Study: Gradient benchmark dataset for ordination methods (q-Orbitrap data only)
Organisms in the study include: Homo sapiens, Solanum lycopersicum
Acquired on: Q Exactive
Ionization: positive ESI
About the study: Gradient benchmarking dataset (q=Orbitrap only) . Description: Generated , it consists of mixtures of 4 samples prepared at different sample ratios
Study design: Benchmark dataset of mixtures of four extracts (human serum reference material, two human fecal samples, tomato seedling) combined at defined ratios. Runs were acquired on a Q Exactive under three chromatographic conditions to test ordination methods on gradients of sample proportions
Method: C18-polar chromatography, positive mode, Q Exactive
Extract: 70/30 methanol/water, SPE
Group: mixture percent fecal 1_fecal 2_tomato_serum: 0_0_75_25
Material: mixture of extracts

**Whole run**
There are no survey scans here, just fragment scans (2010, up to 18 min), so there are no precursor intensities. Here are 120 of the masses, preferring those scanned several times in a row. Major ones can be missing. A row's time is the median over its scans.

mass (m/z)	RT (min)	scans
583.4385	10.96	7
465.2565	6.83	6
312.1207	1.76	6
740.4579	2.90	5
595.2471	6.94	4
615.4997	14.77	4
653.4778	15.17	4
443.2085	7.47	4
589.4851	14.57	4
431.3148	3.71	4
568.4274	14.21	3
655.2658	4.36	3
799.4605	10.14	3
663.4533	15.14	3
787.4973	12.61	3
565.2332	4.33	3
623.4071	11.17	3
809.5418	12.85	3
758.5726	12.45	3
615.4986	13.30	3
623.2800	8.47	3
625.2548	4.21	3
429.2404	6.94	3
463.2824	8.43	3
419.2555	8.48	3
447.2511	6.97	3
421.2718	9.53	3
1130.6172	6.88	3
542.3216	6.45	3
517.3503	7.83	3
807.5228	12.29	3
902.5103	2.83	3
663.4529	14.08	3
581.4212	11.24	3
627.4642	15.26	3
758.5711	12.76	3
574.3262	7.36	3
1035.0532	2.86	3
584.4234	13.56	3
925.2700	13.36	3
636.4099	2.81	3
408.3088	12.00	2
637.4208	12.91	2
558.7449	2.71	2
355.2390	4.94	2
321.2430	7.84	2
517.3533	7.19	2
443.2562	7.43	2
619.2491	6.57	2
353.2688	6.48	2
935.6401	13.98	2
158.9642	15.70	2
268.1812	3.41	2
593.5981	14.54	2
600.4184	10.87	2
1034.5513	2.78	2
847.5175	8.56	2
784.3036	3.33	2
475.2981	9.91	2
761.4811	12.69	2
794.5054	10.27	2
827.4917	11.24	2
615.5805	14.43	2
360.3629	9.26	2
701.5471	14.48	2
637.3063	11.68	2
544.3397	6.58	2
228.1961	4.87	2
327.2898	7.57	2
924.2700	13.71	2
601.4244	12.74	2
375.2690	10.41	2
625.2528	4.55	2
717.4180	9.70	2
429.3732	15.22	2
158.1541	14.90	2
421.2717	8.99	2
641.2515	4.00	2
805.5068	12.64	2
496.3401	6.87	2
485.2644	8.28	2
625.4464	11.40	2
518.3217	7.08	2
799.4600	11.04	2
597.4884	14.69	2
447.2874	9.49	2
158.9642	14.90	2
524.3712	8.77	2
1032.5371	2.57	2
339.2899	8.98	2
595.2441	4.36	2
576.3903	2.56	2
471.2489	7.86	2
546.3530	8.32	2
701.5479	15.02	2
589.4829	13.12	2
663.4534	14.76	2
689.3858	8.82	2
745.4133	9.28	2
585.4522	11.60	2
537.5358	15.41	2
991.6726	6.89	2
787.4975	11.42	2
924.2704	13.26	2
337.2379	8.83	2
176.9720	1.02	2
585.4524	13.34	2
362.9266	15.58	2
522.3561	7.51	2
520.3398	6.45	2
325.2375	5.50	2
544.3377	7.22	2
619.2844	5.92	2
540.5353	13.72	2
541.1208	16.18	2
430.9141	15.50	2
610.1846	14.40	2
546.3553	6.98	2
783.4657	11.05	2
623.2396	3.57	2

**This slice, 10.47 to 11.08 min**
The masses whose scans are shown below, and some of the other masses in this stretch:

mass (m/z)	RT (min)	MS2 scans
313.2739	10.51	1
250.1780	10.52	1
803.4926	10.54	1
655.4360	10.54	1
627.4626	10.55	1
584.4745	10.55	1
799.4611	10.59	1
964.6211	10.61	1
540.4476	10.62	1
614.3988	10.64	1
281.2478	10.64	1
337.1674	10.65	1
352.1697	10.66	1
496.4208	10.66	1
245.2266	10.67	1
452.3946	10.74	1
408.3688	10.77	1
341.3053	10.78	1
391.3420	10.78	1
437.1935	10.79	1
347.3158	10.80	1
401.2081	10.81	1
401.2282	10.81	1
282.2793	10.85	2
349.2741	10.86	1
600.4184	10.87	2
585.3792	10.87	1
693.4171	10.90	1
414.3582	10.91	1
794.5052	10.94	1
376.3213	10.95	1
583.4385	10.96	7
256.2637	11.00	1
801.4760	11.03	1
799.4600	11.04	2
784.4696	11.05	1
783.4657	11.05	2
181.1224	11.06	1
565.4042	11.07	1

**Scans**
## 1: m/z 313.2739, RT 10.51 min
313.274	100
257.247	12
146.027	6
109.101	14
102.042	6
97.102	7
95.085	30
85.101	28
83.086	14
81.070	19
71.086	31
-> Likely the lipid MG 16:0 (C19H38O4, [M+H-H2O]+). Estimated probability 0.87.
Peak assignments:
71.086 C5H11+
81.070 C6H9+
83.086 C6H11+
85.101 C6H13+
95.085 C7H11+
97.102 C7H13+
109.101 C8H13+
257.247 C16H33O2+ (loss of C3H4O)
313.274 precursor

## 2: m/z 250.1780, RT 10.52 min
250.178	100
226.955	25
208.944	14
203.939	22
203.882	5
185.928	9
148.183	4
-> Likely inorganic or metal-containing ion. Estimated probability 0.80.

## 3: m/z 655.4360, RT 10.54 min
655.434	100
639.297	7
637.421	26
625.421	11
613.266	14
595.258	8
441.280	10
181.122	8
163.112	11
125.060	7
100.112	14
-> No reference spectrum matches. Formula: undetermined. Low-mass fragments fit 163.112 C11H15O+, 125.060 C7H9O2+, 100.112 C6H14N+.

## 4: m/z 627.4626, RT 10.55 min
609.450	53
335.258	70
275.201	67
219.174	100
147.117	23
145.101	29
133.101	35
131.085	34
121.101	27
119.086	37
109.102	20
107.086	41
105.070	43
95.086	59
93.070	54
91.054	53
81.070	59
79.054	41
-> Ion formula probably C39H63O6+. Estimated probability 0.76.
Peak assignments:
79.054 C6H7+
81.070 C6H9+
91.054 C7H7+
93.070 C7H9+
95.086 C7H11+
105.070 C8H9+
107.086 C8H11+
109.102 C8H13+
119.086 C9H11+
131.085 C10H11+
133.101 C10H13+
145.101 C11H13+
147.117 C11H15+
219.174 C15H23O+
275.201 C18H27O2+
335.258 C21H35O3+
609.450 C39H61O5+ (loss of H2O)

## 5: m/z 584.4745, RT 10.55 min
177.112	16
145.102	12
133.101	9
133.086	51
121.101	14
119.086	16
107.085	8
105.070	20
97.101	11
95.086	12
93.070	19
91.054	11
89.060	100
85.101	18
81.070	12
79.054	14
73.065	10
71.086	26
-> Tentatively CCCCCCCCCCCCCCOCCOCCOCCOCCOCCOCCOCCOCCO or a related isomer (C30H62O9, [M+NH4]+). Estimated probability 0.50.
Peak assignments:
71.086 C5H11+
73.065 C4H9O+
79.054 C6H7+
81.070 C6H9+
85.101 C6H13+
89.060 C4H9O2+
91.054 C7H7+
93.070 C7H9+
95.086 C7H11+
97.101 C7H13+
105.070 C8H9+
107.085 C8H11+
119.086 C9H11+
133.086 C6H13O3+
133.101 C10H13+
145.102 C11H13+
177.112 C8H17O4+
Structure candidates for C30H62O9 [M+NH4]+, most likely first:
CCCCCCCCCCCCCCOCCOCCOCCOCCOCCOCCOCCOCCO 0.42
CCCCCCCCOCCOCCOCCOCCOCCOCCOCCOCCOCCCCCC 0.07
CCCCCCCOCCOCCOCCOCCOCCOCCOCCOCCOCCCCCCC 0.06
other 0.45

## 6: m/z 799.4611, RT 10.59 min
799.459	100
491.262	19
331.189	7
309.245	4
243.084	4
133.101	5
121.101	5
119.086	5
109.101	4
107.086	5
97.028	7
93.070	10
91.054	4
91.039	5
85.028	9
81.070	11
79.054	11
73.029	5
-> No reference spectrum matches. Formula: undetermined. Low-mass fragments fit 133.101 C10H13+, 119.086 C9H11+, 109.101 C8H13+, 107.086 C8H11+, 97.028 C5H5O2+, 93.070 C7H9+, 91.054 C7H7+, 91.039 C3H7O3+, 85.028 C4H5O2+, 81.070 C6H9+, 79.054 C6H7+, 73.029 C3H5O2+. Commonly read as 91.054 (benzyl or tropylium), though other structures fit.

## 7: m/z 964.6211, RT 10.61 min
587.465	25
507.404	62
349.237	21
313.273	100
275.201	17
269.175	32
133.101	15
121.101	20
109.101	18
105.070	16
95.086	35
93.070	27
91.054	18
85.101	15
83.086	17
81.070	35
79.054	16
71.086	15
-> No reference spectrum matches. Formula: undetermined. Low-mass fragments fit 133.101 C10H13+, 109.101 C8H13+, 105.070 C8H9+, 95.086 C7H11+, 93.070 C7H9+, 91.054 C7H7+, 85.101 C6H13+, 83.086 C6H11+, 81.070 C6H9+, 79.054 C6H7+, 71.086 C5H11+. Commonly read as 91.054 (benzyl or tropylium), though other structures fit.

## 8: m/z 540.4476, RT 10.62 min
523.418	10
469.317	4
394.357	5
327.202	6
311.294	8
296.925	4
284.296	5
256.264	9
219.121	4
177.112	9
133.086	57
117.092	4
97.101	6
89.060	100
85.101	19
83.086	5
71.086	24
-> Tentatively CCCCCCCCCCCCCCOCCOCCOCCOCCOCCOCCOCCO or a related isomer (C28H58O8, [M+NH4]+). Estimated probability 0.59.
Peak assignments:
71.086 C5H11+
83.086 C6H11+
85.101 C6H13+
97.101 C7H13+
117.092 C6H13O2+
256.264 C16H34NO+
327.202 C14H31O8+

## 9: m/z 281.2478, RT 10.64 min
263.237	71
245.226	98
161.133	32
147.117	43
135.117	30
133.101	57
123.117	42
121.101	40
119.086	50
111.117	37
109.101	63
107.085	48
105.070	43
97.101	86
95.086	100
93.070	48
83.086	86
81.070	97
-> Ion formula C18H33O2+; adduct and structure open. Estimated probability 1.00. Likely class: Fatty Acyls.
Peak assignments:
81.070 C6H9+
83.086 C6H11+
93.070 C7H9+
95.086 C7H11+
97.101 C7H13+
105.070 C8H9+
107.085 C8H11+
109.101 C8H13+
111.117 C8H15+
119.086 C9H11+
123.117 C9H15+
133.101 C10H13+
135.117 C10H15+
147.117 C11H15+
245.226 C18H29+ (loss of 2 H2O)
263.237 C18H31O+ (loss of H2O)

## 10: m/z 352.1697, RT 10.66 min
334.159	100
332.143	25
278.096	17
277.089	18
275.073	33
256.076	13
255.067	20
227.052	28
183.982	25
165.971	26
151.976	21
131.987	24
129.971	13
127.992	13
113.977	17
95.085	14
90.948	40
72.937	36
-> Likely iron adduct ion: FeC18H32O3+. Estimated probability 0.81.

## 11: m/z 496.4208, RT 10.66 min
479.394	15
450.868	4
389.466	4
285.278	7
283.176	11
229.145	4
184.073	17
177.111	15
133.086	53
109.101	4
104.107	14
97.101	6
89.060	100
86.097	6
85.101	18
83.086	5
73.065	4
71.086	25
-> Tentatively 3,6,9,12,15,18-Hexaoxadotriacontan-1-ol, CCCCCCCCCCCCCCOCCOCCOCCOCCOCCOCCO or a related isomer (C26H54O7, [M+NH4]+). Estimated probability 0.56.
Peak assignments:
71.086 C5H11+
73.065 C4H9O+
83.086 C6H11+
85.101 C6H13+
97.101 C7H13+
109.101 C8H13+
283.176 C12H27O7+
479.394 C26H55O7+ (loss of NH3)

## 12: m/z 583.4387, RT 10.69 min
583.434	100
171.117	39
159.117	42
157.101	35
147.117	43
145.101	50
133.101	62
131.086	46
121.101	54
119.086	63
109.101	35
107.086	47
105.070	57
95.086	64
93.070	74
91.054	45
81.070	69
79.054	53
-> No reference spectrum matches. Ranked ion formulas (unconfirmed): C34H63O5S+, score 0.11; C36H60N2O2P+, score 0.09. Low-mass fragments fit 171.117 C13H15+, 159.117 C12H15+, 157.101 C12H13+, 147.117 C11H15+, 145.101 C11H13+, 133.101 C10H13+, 131.086 C10H11+, 119.086 C9H11+, 109.101 C8H13+, 107.086 C8H11+, 105.070 C8H9+, 95.086 C7H11+, 93.070 C7H9+, 91.054 C7H7+, 81.070 C6H9+, 79.054 C6H7+. Commonly read as 91.054 (benzyl or tropylium), though other structures fit.

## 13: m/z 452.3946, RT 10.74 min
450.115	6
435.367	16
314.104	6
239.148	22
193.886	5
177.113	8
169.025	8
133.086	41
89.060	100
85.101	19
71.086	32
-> Likely CCCCCCCCCCCCCCOCCOCCOCCOCCOCCO or a close isomer (C24H50O6, [M+NH4]+). Estimated probability 0.72.
Peak assignments:
71.086 C5H11+
85.101 C6H13+
239.148 C10H23O6+
435.367 C24H51O6+ (loss of NH3)

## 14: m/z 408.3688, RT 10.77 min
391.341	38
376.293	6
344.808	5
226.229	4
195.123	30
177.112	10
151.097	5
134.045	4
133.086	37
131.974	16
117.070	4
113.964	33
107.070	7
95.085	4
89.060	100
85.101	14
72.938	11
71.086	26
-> Tentatively 2-[2-[2-(2-tetradecoxyethoxy)ethoxy]ethoxy]ethanol, CCCCCCCCCCCCCCOCCOCCOCCOCCO or a related isomer (C22H46O5, [M+NH4]+). Estimated probability 0.65.
Peak assignments:
71.086 C5H11+
85.101 C6H13+
95.085 C7H11+
107.070 C4H11O3+
151.097 C6H15O4+
195.123 C8H19O5+
391.341 C22H47O5+ (loss of NH3)

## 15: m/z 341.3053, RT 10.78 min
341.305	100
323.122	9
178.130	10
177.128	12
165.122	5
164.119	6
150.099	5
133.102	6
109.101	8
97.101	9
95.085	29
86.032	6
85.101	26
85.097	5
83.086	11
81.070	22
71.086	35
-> Ion formula C21H41O3+; adduct and structure open. Estimated probability 0.96.
Peak assignments:
71.086 C5H11+
81.070 C6H9+
83.086 C6H11+
85.101 C6H13+
95.085 C7H11+
97.101 C7H13+
109.101 C8H13+
164.119 C11H16O+•
177.128 C12H17O+
341.305 precursor

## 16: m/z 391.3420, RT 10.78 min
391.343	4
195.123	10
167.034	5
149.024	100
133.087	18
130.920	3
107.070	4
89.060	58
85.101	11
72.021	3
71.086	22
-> Appears at about the same time as scan 14, and the two masses fit one molecule, C22H46O5, as [M+NH4]+ there and [M+H]+ here. That would make the ion C22H47O5+.
Peak assignments:
71.086 C5H11+
85.101 C6H13+
195.123 C8H19O5+
391.343 precursor

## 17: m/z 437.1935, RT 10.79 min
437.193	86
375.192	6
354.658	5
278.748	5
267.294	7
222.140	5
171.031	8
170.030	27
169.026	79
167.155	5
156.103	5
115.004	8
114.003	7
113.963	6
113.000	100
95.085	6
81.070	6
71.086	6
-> Ion formula probably C24H30NaO6+. Estimated probability 0.90.
Peak assignments:
71.086 C5H11+
81.070 C6H9+
95.085 C7H11+
169.026 C9H6NaO2+
375.192 C23H28NaO3+ (loss of CH2O3)
437.193 precursor

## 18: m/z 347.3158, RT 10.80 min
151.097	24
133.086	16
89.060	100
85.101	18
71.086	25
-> Tentatively 2-[2-(2-tetradecoxyethoxy)ethoxy]ethanol, CCCCCCCCCCCCCCOCCOCCOCCO or a related isomer (C20H42O4, [M+H]+). Estimated probability 0.52.
Peak assignments:
71.086 C5H11+
85.101 C6H13+
151.097 C6H15O4+
Structure candidates for C20H42O4 [M+H]+, most likely first:
2-[2-(2-tetradecoxyethoxy)ethoxy]ethanol, CCCCCCCCCCCCCCOCCOCCOCCO 0.41
other 0.59

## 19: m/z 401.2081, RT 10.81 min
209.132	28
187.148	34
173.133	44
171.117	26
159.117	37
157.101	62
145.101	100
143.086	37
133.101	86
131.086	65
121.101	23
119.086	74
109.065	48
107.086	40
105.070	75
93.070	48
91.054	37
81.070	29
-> Best formula C22H34O4 as [M+K]+; not identified further.
Peak assignments:
81.070 C6H9+
91.054 C7H7+
93.070 C7H9+
105.070 C8H9+
107.086 C8H11+
109.065 C7H9O+
119.086 C9H11+
131.086 C10H11+
133.101 C10H13+
143.086 C11H11+
145.101 C11H13+
157.101 C12H13+
159.117 C12H15+
171.117 C13H15+
173.133 C13H17+
187.148 C14H19+
209.132 C16H17+

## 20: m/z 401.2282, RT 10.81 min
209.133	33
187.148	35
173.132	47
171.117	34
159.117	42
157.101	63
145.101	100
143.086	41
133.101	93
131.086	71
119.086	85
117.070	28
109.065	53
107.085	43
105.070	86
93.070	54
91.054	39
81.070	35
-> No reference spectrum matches. Formula: undetermined. Low-mass fragments fit 173.132 C13H17+, 171.117 C13H15+, 159.117 C12H15+, 157.101 C12H13+, 145.101 C11H13+, 143.086 C11H11+, 133.101 C10H13+, 131.086 C10H11+, 119.086 C9H11+, 117.070 C9H9+, 109.065 C7H9O+, 107.085 C8H11+, 105.070 C8H9+, 93.070 C7H9+, 91.054 C7H7+, 81.070 C6H9+. Commonly read as 91.054 (benzyl or tropylium), though other structures fit.

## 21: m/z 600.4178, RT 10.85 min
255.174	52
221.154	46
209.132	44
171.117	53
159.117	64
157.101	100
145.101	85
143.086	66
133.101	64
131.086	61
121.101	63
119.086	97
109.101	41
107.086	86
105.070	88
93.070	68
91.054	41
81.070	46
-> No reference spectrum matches. Ranked ion formulas (unconfirmed): C36H59NO4P+, score 0.33. Low-mass fragments fit 171.117 C13H15+, 159.117 C12H15+, 157.101 C12H13+, 145.101 C11H13+, 143.086 C11H11+, 133.101 C10H13+, 131.086 C10H11+, 119.086 C9H11+, 109.101 C8H13+, 107.086 C8H11+, 105.070 C8H9+, 93.070 C7H9+, 91.054 C7H7+, 81.070 C6H9+. Commonly read as 91.054 (benzyl or tropylium), though other structures fit.

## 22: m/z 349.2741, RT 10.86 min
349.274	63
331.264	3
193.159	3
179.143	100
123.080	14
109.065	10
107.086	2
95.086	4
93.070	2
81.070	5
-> Ion formula C22H37O3+; adduct and structure open. Estimated probability 1.00.
Peak assignments:
81.070 C6H9+
109.065 C7H9O+
123.080 C8H11O+
179.143 C12H19O+
349.274 precursor

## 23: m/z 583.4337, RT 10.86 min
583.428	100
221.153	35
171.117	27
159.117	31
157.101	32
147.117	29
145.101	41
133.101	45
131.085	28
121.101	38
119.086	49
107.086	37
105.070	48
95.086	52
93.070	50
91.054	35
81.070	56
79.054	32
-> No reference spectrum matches. Ranked ion formulas (unconfirmed): C30H64O8P+, score 0.23. Low-mass fragments fit 171.117 C13H15+, 159.117 C12H15+, 157.101 C12H13+, 147.117 C11H15+, 145.101 C11H13+, 133.101 C10H13+, 131.085 C10H11+, 119.086 C9H11+, 107.086 C8H11+, 105.070 C8H9+, 95.086 C7H11+, 93.070 C7H9+, 91.054 C7H7+, 81.070 C6H9+, 79.054 C6H7+. Commonly read as 91.054 (benzyl or tropylium), though other structures fit.

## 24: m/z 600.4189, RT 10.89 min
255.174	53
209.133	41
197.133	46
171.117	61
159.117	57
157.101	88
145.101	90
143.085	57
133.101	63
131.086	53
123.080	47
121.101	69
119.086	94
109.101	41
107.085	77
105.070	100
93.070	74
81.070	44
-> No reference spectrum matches. Formula: undetermined. Low-mass fragments fit 171.117 C13H15+, 159.117 C12H15+, 157.101 C12H13+, 145.101 C11H13+, 143.085 C11H11+, 133.101 C10H13+, 131.086 C10H11+, 123.080 C8H11O+, 119.086 C9H11+, 109.101 C8H13+, 107.085 C8H11+, 105.070 C8H9+, 93.070 C7H9+, 81.070 C6H9+.

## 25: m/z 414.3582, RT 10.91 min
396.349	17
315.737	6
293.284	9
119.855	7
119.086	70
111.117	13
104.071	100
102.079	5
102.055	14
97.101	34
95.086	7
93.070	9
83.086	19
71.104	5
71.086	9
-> Ion formula C24H48NO4+; adduct and structure open. Estimated probability 0.99.
Peak assignments:
71.086 C5H11+
83.086 C6H11+
93.070 C7H9+
95.086 C7H11+
97.101 C7H13+
102.055 C4H8NO2+
104.071 C4H10NO2+
111.117 C8H15+
119.086 C9H11+
293.284 C20H37O+

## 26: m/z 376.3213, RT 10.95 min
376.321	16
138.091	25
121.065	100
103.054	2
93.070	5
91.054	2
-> C24H41NO2, [M+H]+, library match (level 2). SMILES c1(O)ccc(CCNC(=O)CCCCCCCCCCCCCCC)cc1 Chain, branch and double-bond positions are not determined.
Peak assignments:
93.070 C7H9+
121.065 C8H9O+
138.091 C8H12NO+
376.321 precursor

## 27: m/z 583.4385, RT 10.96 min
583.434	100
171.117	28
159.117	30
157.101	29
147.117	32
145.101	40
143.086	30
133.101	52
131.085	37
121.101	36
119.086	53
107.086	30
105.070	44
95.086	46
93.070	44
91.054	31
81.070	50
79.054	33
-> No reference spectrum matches. Formula: undetermined. Low-mass fragments fit 171.117 C13H15+, 159.117 C12H15+, 157.101 C12H13+, 147.117 C11H15+, 145.101 C11H13+, 143.086 C11H11+, 133.101 C10H13+, 131.085 C10H11+, 119.086 C9H11+, 107.086 C8H11+, 105.070 C8H9+, 95.086 C7H11+, 93.070 C7H9+, 91.054 C7H7+, 81.070 C6H9+, 79.054 C6H7+. Commonly read as 91.054 (benzyl or tropylium), though other structures fit.

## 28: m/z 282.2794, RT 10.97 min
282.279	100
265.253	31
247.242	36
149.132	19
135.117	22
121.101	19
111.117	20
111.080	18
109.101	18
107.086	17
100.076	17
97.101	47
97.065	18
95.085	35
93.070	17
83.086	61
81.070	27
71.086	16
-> Tentatively the lipid FA 18:1 amide (C18H35NO, [M+H]+). Estimated probability 0.52.
Peak assignments:
71.086 C5H11+
81.070 C6H9+
83.086 C6H11+
93.070 C7H9+
95.085 C7H11+
97.065 C6H9O+
97.101 C7H13+
100.076 C5H10NO+
107.086 C8H11+
109.101 C8H13+
111.080 C7H11O+
111.117 C8H15+
135.117 C10H15+
149.132 C11H17+
247.242 C18H31+ (loss of H2O + NH3)
265.253 C18H33O+ (loss of NH3)
282.279 precursor

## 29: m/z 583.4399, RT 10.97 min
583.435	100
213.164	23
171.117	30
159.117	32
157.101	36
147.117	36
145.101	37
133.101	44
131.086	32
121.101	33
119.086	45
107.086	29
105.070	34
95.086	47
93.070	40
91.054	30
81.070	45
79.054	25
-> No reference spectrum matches. Ranked ion formulas (unconfirmed): C34H63O5S+, score 0.36. Low-mass fragments fit 171.117 C13H15+, 159.117 C12H15+, 157.101 C12H13+, 147.117 C11H15+, 145.101 C11H13+, 133.101 C10H13+, 131.086 C10H11+, 119.086 C9H11+, 107.086 C8H11+, 105.070 C8H9+, 95.086 C7H11+, 93.070 C7H9+, 91.054 C7H7+, 81.070 C6H9+, 79.054 C6H7+. Commonly read as 91.054 (benzyl or tropylium), though other structures fit.

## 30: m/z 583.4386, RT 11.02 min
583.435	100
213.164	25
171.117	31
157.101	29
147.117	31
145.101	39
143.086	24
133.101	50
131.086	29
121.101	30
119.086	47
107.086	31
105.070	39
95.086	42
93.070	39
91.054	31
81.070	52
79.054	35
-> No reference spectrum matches. Formula: undetermined. Low-mass fragments fit 171.117 C13H15+, 157.101 C12H13+, 147.117 C11H15+, 145.101 C11H13+, 143.086 C11H11+, 133.101 C10H13+, 131.086 C10H11+, 119.086 C9H11+, 107.086 C8H11+, 105.070 C8H9+, 95.086 C7H11+, 93.070 C7H9+, 91.054 C7H7+, 81.070 C6H9+, 79.054 C6H7+. Commonly read as 91.054 (benzyl or tropylium), though other structures fit.

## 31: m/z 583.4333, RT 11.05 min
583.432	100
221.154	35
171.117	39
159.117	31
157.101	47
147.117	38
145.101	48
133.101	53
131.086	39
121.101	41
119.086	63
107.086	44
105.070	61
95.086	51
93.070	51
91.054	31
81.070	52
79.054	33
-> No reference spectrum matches. Ranked ion formulas (unconfirmed): C32H59N2O7+, score 0.26. Low-mass fragments fit 171.117 C13H15+, 159.117 C12H15+, 157.101 C12H13+, 147.117 C11H15+, 145.101 C11H13+, 133.101 C10H13+, 131.086 C10H11+, 119.086 C9H11+, 107.086 C8H11+, 105.070 C8H9+, 95.086 C7H11+, 93.070 C7H9+, 91.054 C7H7+, 81.070 C6H9+, 79.054 C6H7+. Commonly read as 91.054 (benzyl or tropylium), though other structures fit.

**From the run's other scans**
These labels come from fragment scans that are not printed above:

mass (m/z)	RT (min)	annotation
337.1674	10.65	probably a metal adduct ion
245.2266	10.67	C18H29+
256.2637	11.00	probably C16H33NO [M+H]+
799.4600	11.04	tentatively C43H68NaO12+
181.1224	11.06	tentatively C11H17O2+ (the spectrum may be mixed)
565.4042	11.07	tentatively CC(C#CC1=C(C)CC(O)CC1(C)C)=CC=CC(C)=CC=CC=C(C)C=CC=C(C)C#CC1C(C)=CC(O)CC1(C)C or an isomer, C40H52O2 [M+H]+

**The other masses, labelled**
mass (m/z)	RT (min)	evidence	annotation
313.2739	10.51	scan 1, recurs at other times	likely MG 16:0, C19H38O4 [M+H-H2O]+ (perhaps background, or a peak's tail)
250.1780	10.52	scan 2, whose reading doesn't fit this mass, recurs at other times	not assigned (perhaps background, or a peak's tail)
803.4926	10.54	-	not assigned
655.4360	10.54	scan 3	not assigned
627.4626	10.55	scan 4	tentatively C39H63O6+
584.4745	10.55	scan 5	tentatively CCCCCCCCCCCCCCOCCOCCOCCOCCOCCOCCOCCOCCO or an isomer, C30H62O9 [M+NH4]+, usually a lab contaminant
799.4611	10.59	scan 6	not assigned
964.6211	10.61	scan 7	not assigned
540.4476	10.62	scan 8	tentatively CCCCCCCCCCCCCCOCCOCCOCCOCCOCCOCCOCCO or an isomer, C28H58O8 [M+NH4]+, usually a lab contaminant
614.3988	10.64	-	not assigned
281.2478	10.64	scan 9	C18H33O2+
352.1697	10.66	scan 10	probably an iron adduct ion
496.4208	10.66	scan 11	tentatively 3,6,9,12,15,18-Hexaoxadotriacontan-1-ol or an isomer, C26H54O7 [M+NH4]+, usually a lab contaminant
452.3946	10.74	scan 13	likely CCCCCCCCCCCCCCOCCOCCOCCOCCOCCO or an isomer, C24H50O6 [M+NH4]+, usually a lab contaminant
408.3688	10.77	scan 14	tentatively 2-[2-[2-(2-tetradecoxyethoxy)ethoxy]ethoxy]ethanol or an isomer, C22H46O5 [M+NH4]+, usually a lab contaminant
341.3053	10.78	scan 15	C21H41O3+
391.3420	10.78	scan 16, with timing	probably [M+H]+ of the molecule that gives 408.3688 (C22H46O5), usually a lab contaminant
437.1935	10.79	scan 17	tentatively C24H30NaO6+
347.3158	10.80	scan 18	tentatively 2-[2-(2-tetradecoxyethoxy)ethoxy]ethanol or an isomer, C20H42O4 [M+H]+, usually a lab contaminant
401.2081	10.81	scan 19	probably C22H34O4 [M+K]+
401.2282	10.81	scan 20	not assigned
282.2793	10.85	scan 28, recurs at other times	tentatively FA 18:1 amide, C18H35NO [M+H]+, usually a lab contaminant (perhaps background, or a peak's tail)
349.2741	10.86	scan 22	C22H37O3+
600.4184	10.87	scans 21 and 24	not assigned
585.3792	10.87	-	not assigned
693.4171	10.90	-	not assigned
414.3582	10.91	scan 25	C24H48NO4+
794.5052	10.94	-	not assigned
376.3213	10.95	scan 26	putatively CCCCCCCCCCCCCCCC(=O)NCCc1ccc(O)cc1 or an isomer, C24H41NO2 [M+H]+
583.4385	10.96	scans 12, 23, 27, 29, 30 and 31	not assigned
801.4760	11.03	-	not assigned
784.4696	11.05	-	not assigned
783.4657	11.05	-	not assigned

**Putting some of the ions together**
- At 10.77 min, 2 masses probably come from one molecule, tentatively 2-[2-[2-(2-tetradecoxyethoxy)ethoxy]ethoxy]ethanol or an isomer (C22H46O5), usually a lab contaminant: 408.3688 [M+NH4]+ and 391.3420 [M+H]+.